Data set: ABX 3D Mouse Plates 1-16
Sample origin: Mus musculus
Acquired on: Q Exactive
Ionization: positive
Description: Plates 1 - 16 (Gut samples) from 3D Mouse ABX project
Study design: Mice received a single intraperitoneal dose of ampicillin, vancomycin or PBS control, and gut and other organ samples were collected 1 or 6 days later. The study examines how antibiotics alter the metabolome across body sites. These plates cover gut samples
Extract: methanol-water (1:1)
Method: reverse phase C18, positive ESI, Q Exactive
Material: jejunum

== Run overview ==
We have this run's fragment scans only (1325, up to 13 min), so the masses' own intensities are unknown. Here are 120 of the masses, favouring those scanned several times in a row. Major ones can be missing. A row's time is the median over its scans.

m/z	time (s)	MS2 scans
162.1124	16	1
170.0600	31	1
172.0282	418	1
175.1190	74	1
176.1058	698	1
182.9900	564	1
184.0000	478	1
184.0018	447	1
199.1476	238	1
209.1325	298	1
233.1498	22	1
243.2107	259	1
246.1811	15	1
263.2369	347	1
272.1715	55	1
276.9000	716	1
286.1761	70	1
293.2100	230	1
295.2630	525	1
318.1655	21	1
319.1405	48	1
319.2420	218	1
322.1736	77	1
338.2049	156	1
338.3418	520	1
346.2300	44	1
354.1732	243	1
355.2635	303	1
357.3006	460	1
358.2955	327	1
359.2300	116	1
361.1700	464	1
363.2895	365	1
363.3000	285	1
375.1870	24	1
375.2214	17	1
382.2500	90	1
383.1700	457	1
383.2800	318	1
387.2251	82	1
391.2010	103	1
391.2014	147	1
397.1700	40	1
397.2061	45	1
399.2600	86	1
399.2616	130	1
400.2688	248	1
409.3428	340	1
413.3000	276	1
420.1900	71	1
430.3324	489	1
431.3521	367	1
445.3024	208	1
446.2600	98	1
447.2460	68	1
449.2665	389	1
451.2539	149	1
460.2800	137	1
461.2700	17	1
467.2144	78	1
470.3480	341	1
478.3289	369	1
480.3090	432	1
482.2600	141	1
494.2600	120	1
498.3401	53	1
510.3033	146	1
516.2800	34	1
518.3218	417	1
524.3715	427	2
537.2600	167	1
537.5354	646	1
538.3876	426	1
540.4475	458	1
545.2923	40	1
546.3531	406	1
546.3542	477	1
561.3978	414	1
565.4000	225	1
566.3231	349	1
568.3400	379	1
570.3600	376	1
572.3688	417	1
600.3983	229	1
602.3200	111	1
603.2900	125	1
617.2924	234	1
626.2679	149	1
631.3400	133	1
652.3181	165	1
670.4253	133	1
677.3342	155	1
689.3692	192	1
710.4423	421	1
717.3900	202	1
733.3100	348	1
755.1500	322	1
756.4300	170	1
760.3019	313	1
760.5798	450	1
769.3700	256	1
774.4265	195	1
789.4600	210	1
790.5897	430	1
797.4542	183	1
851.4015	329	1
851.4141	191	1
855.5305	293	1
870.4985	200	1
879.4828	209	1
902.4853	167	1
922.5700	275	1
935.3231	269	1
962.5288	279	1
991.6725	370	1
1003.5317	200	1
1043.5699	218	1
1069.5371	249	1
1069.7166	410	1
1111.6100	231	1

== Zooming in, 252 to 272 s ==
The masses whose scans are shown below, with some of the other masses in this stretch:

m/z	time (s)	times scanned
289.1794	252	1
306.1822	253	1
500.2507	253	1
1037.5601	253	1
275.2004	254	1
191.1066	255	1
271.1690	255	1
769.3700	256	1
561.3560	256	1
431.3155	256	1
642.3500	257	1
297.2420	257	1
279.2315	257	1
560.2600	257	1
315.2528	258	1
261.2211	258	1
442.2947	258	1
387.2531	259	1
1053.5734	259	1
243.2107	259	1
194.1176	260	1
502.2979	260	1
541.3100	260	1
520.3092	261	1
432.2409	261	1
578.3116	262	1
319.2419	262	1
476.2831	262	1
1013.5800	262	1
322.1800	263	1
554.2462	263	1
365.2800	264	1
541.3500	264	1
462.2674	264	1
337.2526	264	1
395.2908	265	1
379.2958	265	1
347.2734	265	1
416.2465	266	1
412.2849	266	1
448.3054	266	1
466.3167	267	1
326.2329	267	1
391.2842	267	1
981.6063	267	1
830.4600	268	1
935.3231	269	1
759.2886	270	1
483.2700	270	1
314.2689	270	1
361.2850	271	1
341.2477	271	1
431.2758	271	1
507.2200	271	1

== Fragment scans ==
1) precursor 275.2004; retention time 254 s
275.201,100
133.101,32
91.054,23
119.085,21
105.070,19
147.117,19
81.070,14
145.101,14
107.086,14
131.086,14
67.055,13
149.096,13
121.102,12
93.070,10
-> Composition C18H27O2+; not identified further. Class: Fatty Acyls.
Annotated peaks:
67.055 C5H7+
81.070 C6H9+
91.054 C7H7+
93.070 C7H9+
105.070 C8H9+
107.086 C8H11+
119.085 C9H11+
121.102 C9H13+
131.086 C10H11+
133.101 C10H13+
145.101 C11H13+
147.117 C11H15+
149.096 C10H13O+
275.201 C18H27O2+ (precursor)

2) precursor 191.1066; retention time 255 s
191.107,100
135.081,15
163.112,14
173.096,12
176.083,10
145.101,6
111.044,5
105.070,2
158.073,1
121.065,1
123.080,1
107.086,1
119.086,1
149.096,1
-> Composition C12H15O2+; not identified further.
Annotated peaks:
105.070 C8H9+ (loss of C4H6O2)
107.086 C8H11+ (loss of C4H4O2)
111.044 C6H7O2+ (loss of C6H8)
119.086 C9H11+ (loss of C3H4O2)
121.065 C8H9O+ (loss of C4H6O)
123.080 C8H11O+ (loss of C4H4O)
135.081 C9H11O+ (loss of C3H4O)
145.101 C11H13+ (loss of CH2O2)
149.096 C10H13O+ (loss of C2H2O)
163.112 C11H15O+ (loss of CO)
173.096 C12H13O+ (loss of H2O)
176.083 C11H12O2+•
191.107 C12H15O2+ (precursor)

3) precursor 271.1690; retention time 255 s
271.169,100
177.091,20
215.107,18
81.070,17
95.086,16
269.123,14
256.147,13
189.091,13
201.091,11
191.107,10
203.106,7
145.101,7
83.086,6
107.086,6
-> Composition C18H23O2+; not identified further.
Annotated peaks:
81.070 C6H9+
83.086 C6H11+
95.086 C7H11+
107.086 C8H11+
145.101 C11H13+
177.091 C11H13O2+ (loss of C7H10)
189.091 C12H13O2+ (loss of C6H10)
191.107 C12H15O2+ (loss of C6H8)
201.091 C13H13O2+ (loss of C5H10)
203.106 C13H15O2+ (loss of C5H8)
215.107 C14H15O2+ (loss of C4H8)
256.147 C17H20O2+•
271.169 C18H23O2+ (precursor)

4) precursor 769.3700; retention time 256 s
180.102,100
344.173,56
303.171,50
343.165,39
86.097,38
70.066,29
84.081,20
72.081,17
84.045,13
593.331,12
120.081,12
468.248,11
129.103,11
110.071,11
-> Fragments with one fitting formula: 120.081 C8H10N+, 110.071 C5H8N3+, 86.097 C5H12N+, 84.081 C5H10N+, 84.045 C4H6NO+, 72.081 C4H10N+, 70.066 C4H8N+. Often a marker: 86.097 (leucine or isoleucine immonium), 84.081 (lysine or pipecolate immonium), 70.066 (proline immonium); isomers are possible. No formula scored well. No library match.

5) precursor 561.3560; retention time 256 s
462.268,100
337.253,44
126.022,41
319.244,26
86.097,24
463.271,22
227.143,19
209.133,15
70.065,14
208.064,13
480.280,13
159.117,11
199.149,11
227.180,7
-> C28H53N2O7S+; most likely C28H49NO7S as [M+NH4]+. No structure assigned.
Annotated peaks:
70.065 C4H8N+
86.097 C5H12N+
126.022 C2H8NO3S+
159.117 C12H15+
199.149 C15H19+
208.064 C7H14NO4S+
227.143 C16H19O+
227.180 C17H23+
337.253 C16H37N2O3S+
462.268 C26H40NO4S+
480.280 C26H42NO5S+

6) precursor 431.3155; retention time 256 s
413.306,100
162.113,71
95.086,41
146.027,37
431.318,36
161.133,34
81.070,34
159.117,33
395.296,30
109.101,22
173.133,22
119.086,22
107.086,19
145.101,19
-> Composition C27H43O4+; not identified further.
Annotated peaks:
81.070 C6H9+
95.086 C7H11+
107.086 C8H11+
109.101 C8H13+
119.086 C9H11+
145.101 C11H13+
159.117 C12H15+
161.133 C12H17+
173.133 C13H17+
395.296 C27H39O2+ (loss of 2 H2O)
413.306 C27H41O3+ (loss of H2O)
431.318 C27H43O4+ (precursor)

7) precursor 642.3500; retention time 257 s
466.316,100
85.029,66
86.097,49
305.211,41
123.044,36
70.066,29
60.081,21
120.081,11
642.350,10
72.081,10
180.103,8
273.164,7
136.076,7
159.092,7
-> Fragments with one fitting formula: 159.092 C10H11N2+, 136.076 C8H10NO+, 123.044 C7H7O2+, 120.081 C8H10N+, 86.097 C5H12N+, 85.029 C4H5O2+, 72.081 C4H10N+, 70.066 C4H8N+, 60.081 C3H10N+. Often a marker: 86.097 (leucine or isoleucine immonium), 85.029 (the acylcarnitine marker), 70.066 (proline immonium); isomers are possible. No formula scored well. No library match.

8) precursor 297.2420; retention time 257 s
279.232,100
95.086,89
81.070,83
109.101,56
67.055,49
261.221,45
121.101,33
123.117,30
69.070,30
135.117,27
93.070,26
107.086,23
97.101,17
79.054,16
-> Composition C18H33O3+; not identified further.
Annotated peaks:
67.055 C5H7+
69.070 C5H9+
79.054 C6H7+
81.070 C6H9+
93.070 C7H9+
95.086 C7H11+
97.101 C7H13+
107.086 C8H11+
109.101 C8H13+
121.101 C9H13+
123.117 C9H15+
135.117 C10H15+
261.221 C18H29O+ (loss of 2 H2O)
279.232 C18H31O2+ (loss of H2O)

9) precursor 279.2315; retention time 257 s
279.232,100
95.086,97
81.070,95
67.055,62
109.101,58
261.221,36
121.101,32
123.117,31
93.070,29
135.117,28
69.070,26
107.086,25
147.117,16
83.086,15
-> Composition C18H31O2+; not identified further. Class: Fatty Acyls.
Annotated peaks:
67.055 C5H7+
69.070 C5H9+
81.070 C6H9+
83.086 C6H11+
93.070 C7H9+
95.086 C7H11+
107.086 C8H11+
109.101 C8H13+
121.101 C9H13+
123.117 C9H15+
135.117 C10H15+
147.117 C11H15+
261.221 C18H29O+ (loss of H2O)
279.232 C18H31O2+ (precursor)

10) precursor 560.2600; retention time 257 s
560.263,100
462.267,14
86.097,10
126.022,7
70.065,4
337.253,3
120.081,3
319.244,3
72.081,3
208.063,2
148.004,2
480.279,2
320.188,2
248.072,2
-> Fragments with one fitting formula: 120.081 C8H10N+, 86.097 C5H12N+, 72.081 C4H10N+, 70.065 C4H8N+. Often a marker: 120.081 (phenylalanine immonium), 86.097 (leucine or isoleucine immonium), 70.065 (proline immonium); isomers are possible. No formula scored well. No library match.

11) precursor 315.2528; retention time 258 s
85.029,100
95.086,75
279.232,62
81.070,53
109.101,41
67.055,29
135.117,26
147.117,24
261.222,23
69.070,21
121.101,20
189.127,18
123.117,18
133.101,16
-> C18H35O4+; most likely C18H34O4 as [M+H]+. No structure assigned.
Annotated peaks:
67.055 C5H7+
69.070 C5H9+
81.070 C6H9+
85.029 C4H5O2+
95.086 C7H11+
109.101 C8H13+
121.101 C9H13+
123.117 C9H15+
133.101 C10H13+
135.117 C10H15+
147.117 C11H15+
261.222 C18H29O+ (loss of 3 H2O)
279.232 C18H31O2+ (loss of 2 H2O)

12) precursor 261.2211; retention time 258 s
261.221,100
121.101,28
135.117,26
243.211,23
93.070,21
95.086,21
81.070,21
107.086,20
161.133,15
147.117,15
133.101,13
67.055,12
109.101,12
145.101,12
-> Composition C18H29O+; not identified further.
Annotated peaks:
67.055 C5H7+
81.070 C6H9+
93.070 C7H9+
95.086 C7H11+
107.086 C8H11+
109.101 C8H13+
121.101 C9H13+
133.101 C10H13+
135.117 C10H15+
145.101 C11H13+
147.117 C11H15+
161.133 C12H17+
243.211 C18H27+ (loss of H2O)
261.221 C18H29O+ (precursor)

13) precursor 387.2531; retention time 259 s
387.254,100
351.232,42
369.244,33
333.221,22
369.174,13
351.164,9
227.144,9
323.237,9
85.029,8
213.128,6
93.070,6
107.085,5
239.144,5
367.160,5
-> Composition C24H35O4+; not identified further. Class: Steroids and steroid derivatives.
Annotated peaks:
85.029 C4H5O2+
93.070 C7H9+
107.085 C8H11+
213.128 C15H17O+
227.144 C16H19O+
239.144 C17H19O+
323.237 C23H31O+ (loss of CH2O2 + H2O)
333.221 C24H29O+ (loss of 3 H2O)
351.232 C24H31O2+ (loss of 2 H2O)
369.244 C24H33O3+ (loss of H2O)
387.254 C24H35O4+ (precursor)

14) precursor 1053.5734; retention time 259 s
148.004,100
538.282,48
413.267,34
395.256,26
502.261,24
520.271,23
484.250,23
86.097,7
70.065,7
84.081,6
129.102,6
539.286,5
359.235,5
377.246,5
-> Composition C52H90N2NaO14S2+; not identified further. Class: Steroids and steroid derivatives.
Annotated peaks:
70.065 C4H8N+
84.081 C5H10N+
86.097 C5H12N+

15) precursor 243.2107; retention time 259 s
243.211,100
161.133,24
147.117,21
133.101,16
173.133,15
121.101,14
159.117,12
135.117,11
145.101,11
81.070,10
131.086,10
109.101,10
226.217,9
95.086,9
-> Fragments with one fitting formula: 173.133 C13H17+, 161.133 C12H17+, 159.117 C12H15+, 147.117 C11H15+, 145.101 C11H13+, 135.117 C10H15+, 133.101 C10H13+, 131.086 C10H11+, 121.101 C9H13+, 109.101 C8H13+, 95.086 C7H11+, 81.070 C6H9+. No formula scored well. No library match.

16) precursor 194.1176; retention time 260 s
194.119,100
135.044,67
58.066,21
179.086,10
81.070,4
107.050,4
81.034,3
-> [M]+ of C11H16NO2; best candidate, uncertain: (4-carboxyphenyl)methyl-trimethylazanium, C[N+](C)(C)Cc1ccc(C(=O)O)cc1.
Annotated peaks:
58.066 C3H8N+
81.034 C5H5O+
81.070 C6H9+
107.050 C7H7O+ (loss of C4H9NO)
135.044 C8H7O2+ (loss of C3H9N)
194.119 C11H16NO2+ (precursor)
Possible structures for C11H16NO2 [M]+ (probability):
56% (4-carboxyphenyl)methyl-trimethylazanium, C[N+](C)(C)Cc1ccc(C(=O)O)cc1
6% (3-carboxyphenyl)methyl-trimethylazanium, C[N+](C)(C)Cc1cccc(C(=O)O)c1
38% something else

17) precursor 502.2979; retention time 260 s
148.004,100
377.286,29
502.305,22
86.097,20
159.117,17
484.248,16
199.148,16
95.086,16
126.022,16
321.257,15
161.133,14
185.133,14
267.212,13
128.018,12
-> Fragments with one fitting formula: 161.133 C12H17+, 159.117 C12H15+, 95.086 C7H11+, 86.097 C5H12N+. Often a marker: 86.097 (leucine or isoleucine immonium); isomers are possible. No formula scored well. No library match.

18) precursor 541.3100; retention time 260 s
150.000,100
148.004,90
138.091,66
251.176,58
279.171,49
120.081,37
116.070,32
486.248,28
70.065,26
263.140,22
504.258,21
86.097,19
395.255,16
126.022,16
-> Fragments with one fitting formula: 138.091 C8H12NO+, 120.081 C8H10N+, 116.070 C5H10NO2+, 86.097 C5H12N+, 70.065 C4H8N+. Often a marker: 120.081 (phenylalanine immonium), 86.097 (leucine or isoleucine immonium), 70.065 (proline immonium); isomers are possible. No formula scored well. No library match.

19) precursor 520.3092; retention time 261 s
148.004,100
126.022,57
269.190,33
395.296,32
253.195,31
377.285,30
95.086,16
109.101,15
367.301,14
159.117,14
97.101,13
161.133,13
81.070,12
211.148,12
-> Tentative composition C27H47NNaO5S+. This scan alone may not settle the call.
Annotated peaks:
81.070 C6H9+
95.086 C7H11+
97.101 C7H13+
109.101 C8H13+
126.022 C2H8NO3S+
159.117 C12H15+
161.133 C12H17+
269.190 C19H25O+
377.285 C22H42NaOS+
395.296 C22H44NaO2S+

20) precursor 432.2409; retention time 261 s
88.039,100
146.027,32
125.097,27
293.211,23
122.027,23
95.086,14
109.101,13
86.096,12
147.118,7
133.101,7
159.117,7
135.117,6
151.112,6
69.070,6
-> Tentative composition C21H38NO6S+. This scan alone may not settle the call.
Annotated peaks:
69.070 C5H9+
86.096 C5H12N+
88.039 C3H6NO2+
95.086 C7H11+
109.101 C8H13+
122.027 C3H8NO2S+
125.097 C8H13O+
133.101 C10H13+
135.117 C10H15+
146.027 C5H8NO2S+
147.118 C11H15+
151.112 C10H15O+
159.117 C12H15+
293.211 C18H29O3+

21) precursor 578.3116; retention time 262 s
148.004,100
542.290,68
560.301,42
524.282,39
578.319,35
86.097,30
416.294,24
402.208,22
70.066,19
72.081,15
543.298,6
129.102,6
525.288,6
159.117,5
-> Tentative composition C29H49NNaO7S+. This scan alone may not settle the call.
Annotated peaks:
70.066 C4H8N+
72.081 C4H10N+
86.097 C5H12N+
159.117 C12H15+
402.208 C21H33NNaO3S+
560.301 C29H47NNaO6S+ (loss of H2O)
578.319 C29H49NNaO7S+ (precursor)

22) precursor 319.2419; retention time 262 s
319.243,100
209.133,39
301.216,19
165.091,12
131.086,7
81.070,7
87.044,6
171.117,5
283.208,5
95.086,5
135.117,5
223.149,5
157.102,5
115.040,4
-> Tentative composition C24H31+. This scan alone may not settle the call.
Annotated peaks:
81.070 C6H9+
95.086 C7H11+
131.086 C10H11+
135.117 C10H15+
157.102 C12H13+
171.117 C13H15+
209.133 C16H17+
223.149 C17H19+ (loss of C7H12)
319.243 C24H31+ (precursor)

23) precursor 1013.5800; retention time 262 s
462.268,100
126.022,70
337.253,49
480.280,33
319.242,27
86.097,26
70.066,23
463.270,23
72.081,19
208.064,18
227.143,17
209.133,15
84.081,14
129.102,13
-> Composition C52H89N2O13S2+; not identified further. This ion alone may not settle the call.
Annotated peaks:
70.066 C4H8N+
72.081 C4H10N+
84.081 C5H10N+
86.097 C5H12N+
126.022 C2H8NO3S+
208.064 C7H14NO4S+
227.143 C16H19O+
462.268 C26H40NO4S+

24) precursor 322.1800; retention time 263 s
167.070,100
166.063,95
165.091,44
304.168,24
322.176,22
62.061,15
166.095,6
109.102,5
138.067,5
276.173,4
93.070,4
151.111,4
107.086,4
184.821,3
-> Fragments with one fitting formula: 109.102 C8H13+, 62.061 C2H8NO+. No formula scored well. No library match.

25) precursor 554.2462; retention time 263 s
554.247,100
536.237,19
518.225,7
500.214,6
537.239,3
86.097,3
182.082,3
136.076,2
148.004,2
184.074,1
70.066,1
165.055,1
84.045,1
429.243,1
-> Losses from the precursor: H2O to 536.237, 2 H2O to 518.225, 3 H2O to 500.214. Fragments with one fitting formula: 136.076 C8H10NO+, 86.097 C5H12N+, 70.066 C4H8N+. No formula scored well. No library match.

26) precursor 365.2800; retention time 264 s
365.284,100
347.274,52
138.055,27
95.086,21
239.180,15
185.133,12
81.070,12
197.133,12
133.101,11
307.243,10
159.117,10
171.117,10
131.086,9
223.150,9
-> Fragments with one fitting formula: 171.117 C13H15+, 159.117 C12H15+, 138.055 C7H8NO2+, 133.101 C10H13+, 131.086 C10H11+, 95.086 C7H11+, 81.070 C6H9+. No formula scored well. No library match.

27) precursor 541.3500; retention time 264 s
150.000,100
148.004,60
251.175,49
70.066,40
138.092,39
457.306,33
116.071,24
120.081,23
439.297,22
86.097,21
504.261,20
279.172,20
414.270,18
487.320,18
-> Losses from the precursor: 3 H2O to 487.320. Fragments with one fitting formula: 138.092 C8H12NO+, 120.081 C8H10N+, 116.071 C5H10NO2+, 86.097 C5H12N+, 70.066 C4H8N+. Often a marker: 120.081 (phenylalanine immonium), 86.097 (leucine or isoleucine immonium), 70.066 (proline immonium); isomers are possible. No formula scored well. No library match.

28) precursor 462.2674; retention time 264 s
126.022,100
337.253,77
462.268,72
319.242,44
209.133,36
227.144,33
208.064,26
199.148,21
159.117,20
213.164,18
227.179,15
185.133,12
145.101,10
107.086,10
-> Tentative composition C26H40NO4S+.
Annotated peaks:
107.086 C8H11+
126.022 C2H8NO3S+
145.101 C11H13+
159.117 C12H15+
185.133 C14H17+
199.148 C15H19+
208.064 C7H14NO4S+
209.133 C16H17+
213.164 C16H21+
227.144 C16H19O+
319.242 C24H31+
337.253 C24H33O+
462.268 C26H40NO4S+ (precursor)

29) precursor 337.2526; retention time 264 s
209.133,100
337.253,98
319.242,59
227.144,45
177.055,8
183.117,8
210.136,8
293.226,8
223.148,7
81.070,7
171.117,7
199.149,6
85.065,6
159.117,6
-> Tentative composition C24H33O+. May be an in-source fragment.
Annotated peaks:
81.070 C6H9+
85.065 C5H9O+
159.117 C12H15+
171.117 C13H15+
183.117 C14H15+
199.149 C15H19+
209.133 C16H17+
223.148 C17H19+
227.144 C16H19O+
293.226 C22H29+ (loss of C2H4O)
319.242 C24H31+ (loss of H2O)
337.253 C24H33O+ (precursor)

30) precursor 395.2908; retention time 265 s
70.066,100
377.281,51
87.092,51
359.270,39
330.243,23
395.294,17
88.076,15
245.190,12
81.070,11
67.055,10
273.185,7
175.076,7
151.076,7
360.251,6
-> Composition C22H39N2O4+; not identified further.
Annotated peaks:
67.055 C5H7+
70.066 C4H8N+
81.070 C6H9+
87.092 C4H11N2+
88.076 C4H10NO+
151.076 C9H11O2+
175.076 C11H11O2+
245.190 C17H25O+
330.243 C21H32NO2+
359.270 C22H35N2O2+ (loss of 2 H2O)
377.281 C22H37N2O3+ (loss of H2O)
395.294 C22H39N2O4+ (precursor)

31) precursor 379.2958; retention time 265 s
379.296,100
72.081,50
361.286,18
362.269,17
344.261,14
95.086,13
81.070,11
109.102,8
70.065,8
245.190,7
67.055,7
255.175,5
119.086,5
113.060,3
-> C22H39N2O3+; most likely C22H38N2O3 as [M+H]+. No structure assigned.
Annotated peaks:
67.055 C5H7+
70.065 C4H8N+
72.081 C4H10N+
81.070 C6H9+
95.086 C7H11+
109.102 C8H13+
113.060 C6H9O2+
119.086 C9H11+
245.190 C17H25O+
361.286 C22H37N2O2+ (loss of H2O)
362.269 C22H36NO3+ (loss of NH3)
379.296 C22H39N2O3+ (precursor)

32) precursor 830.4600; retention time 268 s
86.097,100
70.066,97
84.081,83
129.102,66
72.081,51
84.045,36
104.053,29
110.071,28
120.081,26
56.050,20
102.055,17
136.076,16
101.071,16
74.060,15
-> Fragments with one fitting formula: 136.076 C8H10NO+, 120.081 C8H10N+, 110.071 C5H8N3+, 102.055 C4H8NO2+, 101.071 C4H9N2O+, 86.097 C5H12N+, 84.081 C5H10N+, 84.045 C4H6NO+, 74.060 C3H8NO+, 72.081 C4H10N+, 70.066 C4H8N+, 56.050 C3H6N+. Often a marker: 136.076 (tyrosine immonium), 120.081 (phenylalanine immonium), 110.071 (histidine immonium); isomers are possible. No formula scored well. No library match.

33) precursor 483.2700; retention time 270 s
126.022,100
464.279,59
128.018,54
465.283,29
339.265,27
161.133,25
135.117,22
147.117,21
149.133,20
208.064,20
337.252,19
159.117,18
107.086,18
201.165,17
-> Fragments with one fitting formula: 161.133 C12H17+, 159.117 C12H15+, 149.133 C11H17+, 147.117 C11H15+, 135.117 C10H15+, 107.086 C8H11+. No formula scored well. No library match.

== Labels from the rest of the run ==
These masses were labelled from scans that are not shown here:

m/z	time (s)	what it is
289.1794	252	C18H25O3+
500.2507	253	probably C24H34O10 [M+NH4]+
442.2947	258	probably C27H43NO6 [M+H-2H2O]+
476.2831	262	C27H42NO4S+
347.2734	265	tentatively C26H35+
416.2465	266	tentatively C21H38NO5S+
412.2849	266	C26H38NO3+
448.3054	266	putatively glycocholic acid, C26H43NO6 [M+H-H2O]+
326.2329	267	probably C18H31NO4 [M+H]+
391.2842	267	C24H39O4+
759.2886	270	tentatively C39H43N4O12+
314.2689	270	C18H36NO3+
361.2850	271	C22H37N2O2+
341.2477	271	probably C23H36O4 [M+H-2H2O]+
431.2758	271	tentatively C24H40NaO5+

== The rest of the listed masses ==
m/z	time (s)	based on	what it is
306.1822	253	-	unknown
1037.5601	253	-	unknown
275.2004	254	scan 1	C18H27O2+
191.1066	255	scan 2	C12H15O2+
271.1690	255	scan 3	C18H23O2+
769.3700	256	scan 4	unknown
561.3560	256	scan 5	probably C28H49NO7S [M+NH4]+
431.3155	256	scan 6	C27H43O4+
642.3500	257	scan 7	unknown
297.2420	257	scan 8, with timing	probably [M+H-H2O]+ of the molecule that gives 315.2528 (C18H34O4)
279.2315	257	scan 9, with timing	probably [M+H-2H2O]+ of the molecule that gives 315.2528 (C18H34O4)
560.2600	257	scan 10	unknown
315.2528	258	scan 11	probably C18H34O4 [M+H]+
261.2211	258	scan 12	C18H29O+
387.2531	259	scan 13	C24H35O4+
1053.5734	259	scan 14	C52H90N2NaO14S2+
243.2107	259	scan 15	unknown
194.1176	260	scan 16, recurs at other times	tentatively (4-carboxyphenyl)methyl-trimethylazanium, C11H16NO2 [M]+, usually a lab contaminant (perhaps background, or a peak's tail)
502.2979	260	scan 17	unknown
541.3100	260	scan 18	unknown
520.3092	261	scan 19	tentatively C27H47NNaO5S+
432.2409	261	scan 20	tentatively C21H38NO6S+
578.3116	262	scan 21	tentatively C29H49NNaO7S+
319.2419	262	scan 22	tentatively C24H31+
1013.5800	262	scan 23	probably C52H89N2O13S2+
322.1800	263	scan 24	unknown
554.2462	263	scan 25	unknown
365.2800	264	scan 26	unknown
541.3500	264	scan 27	unknown
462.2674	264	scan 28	tentatively C26H40NO4S+
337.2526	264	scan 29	tentatively C24H33O+
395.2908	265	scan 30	C22H39N2O4+
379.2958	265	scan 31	probably C22H38N2O3 [M+H]+
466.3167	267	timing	probably [M+H]+ of the molecule that gives 448.3054 (putatively glycocholic acid)
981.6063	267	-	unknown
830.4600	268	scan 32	unknown
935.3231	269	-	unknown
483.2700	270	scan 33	unknown
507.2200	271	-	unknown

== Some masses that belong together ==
- At 258 s, 3 masses probably come from one molecule, C18H34O4: 315.2528 [M+H]+, 297.2420 [M+H-H2O]+ and 279.2315 [M+H-2H2O]+.
- At 266 s, 2 masses probably come from one molecule, putatively glycocholic acid (C26H43NO6): 448.3054 [M+H-H2O]+ and 466.3167 [M+H]+.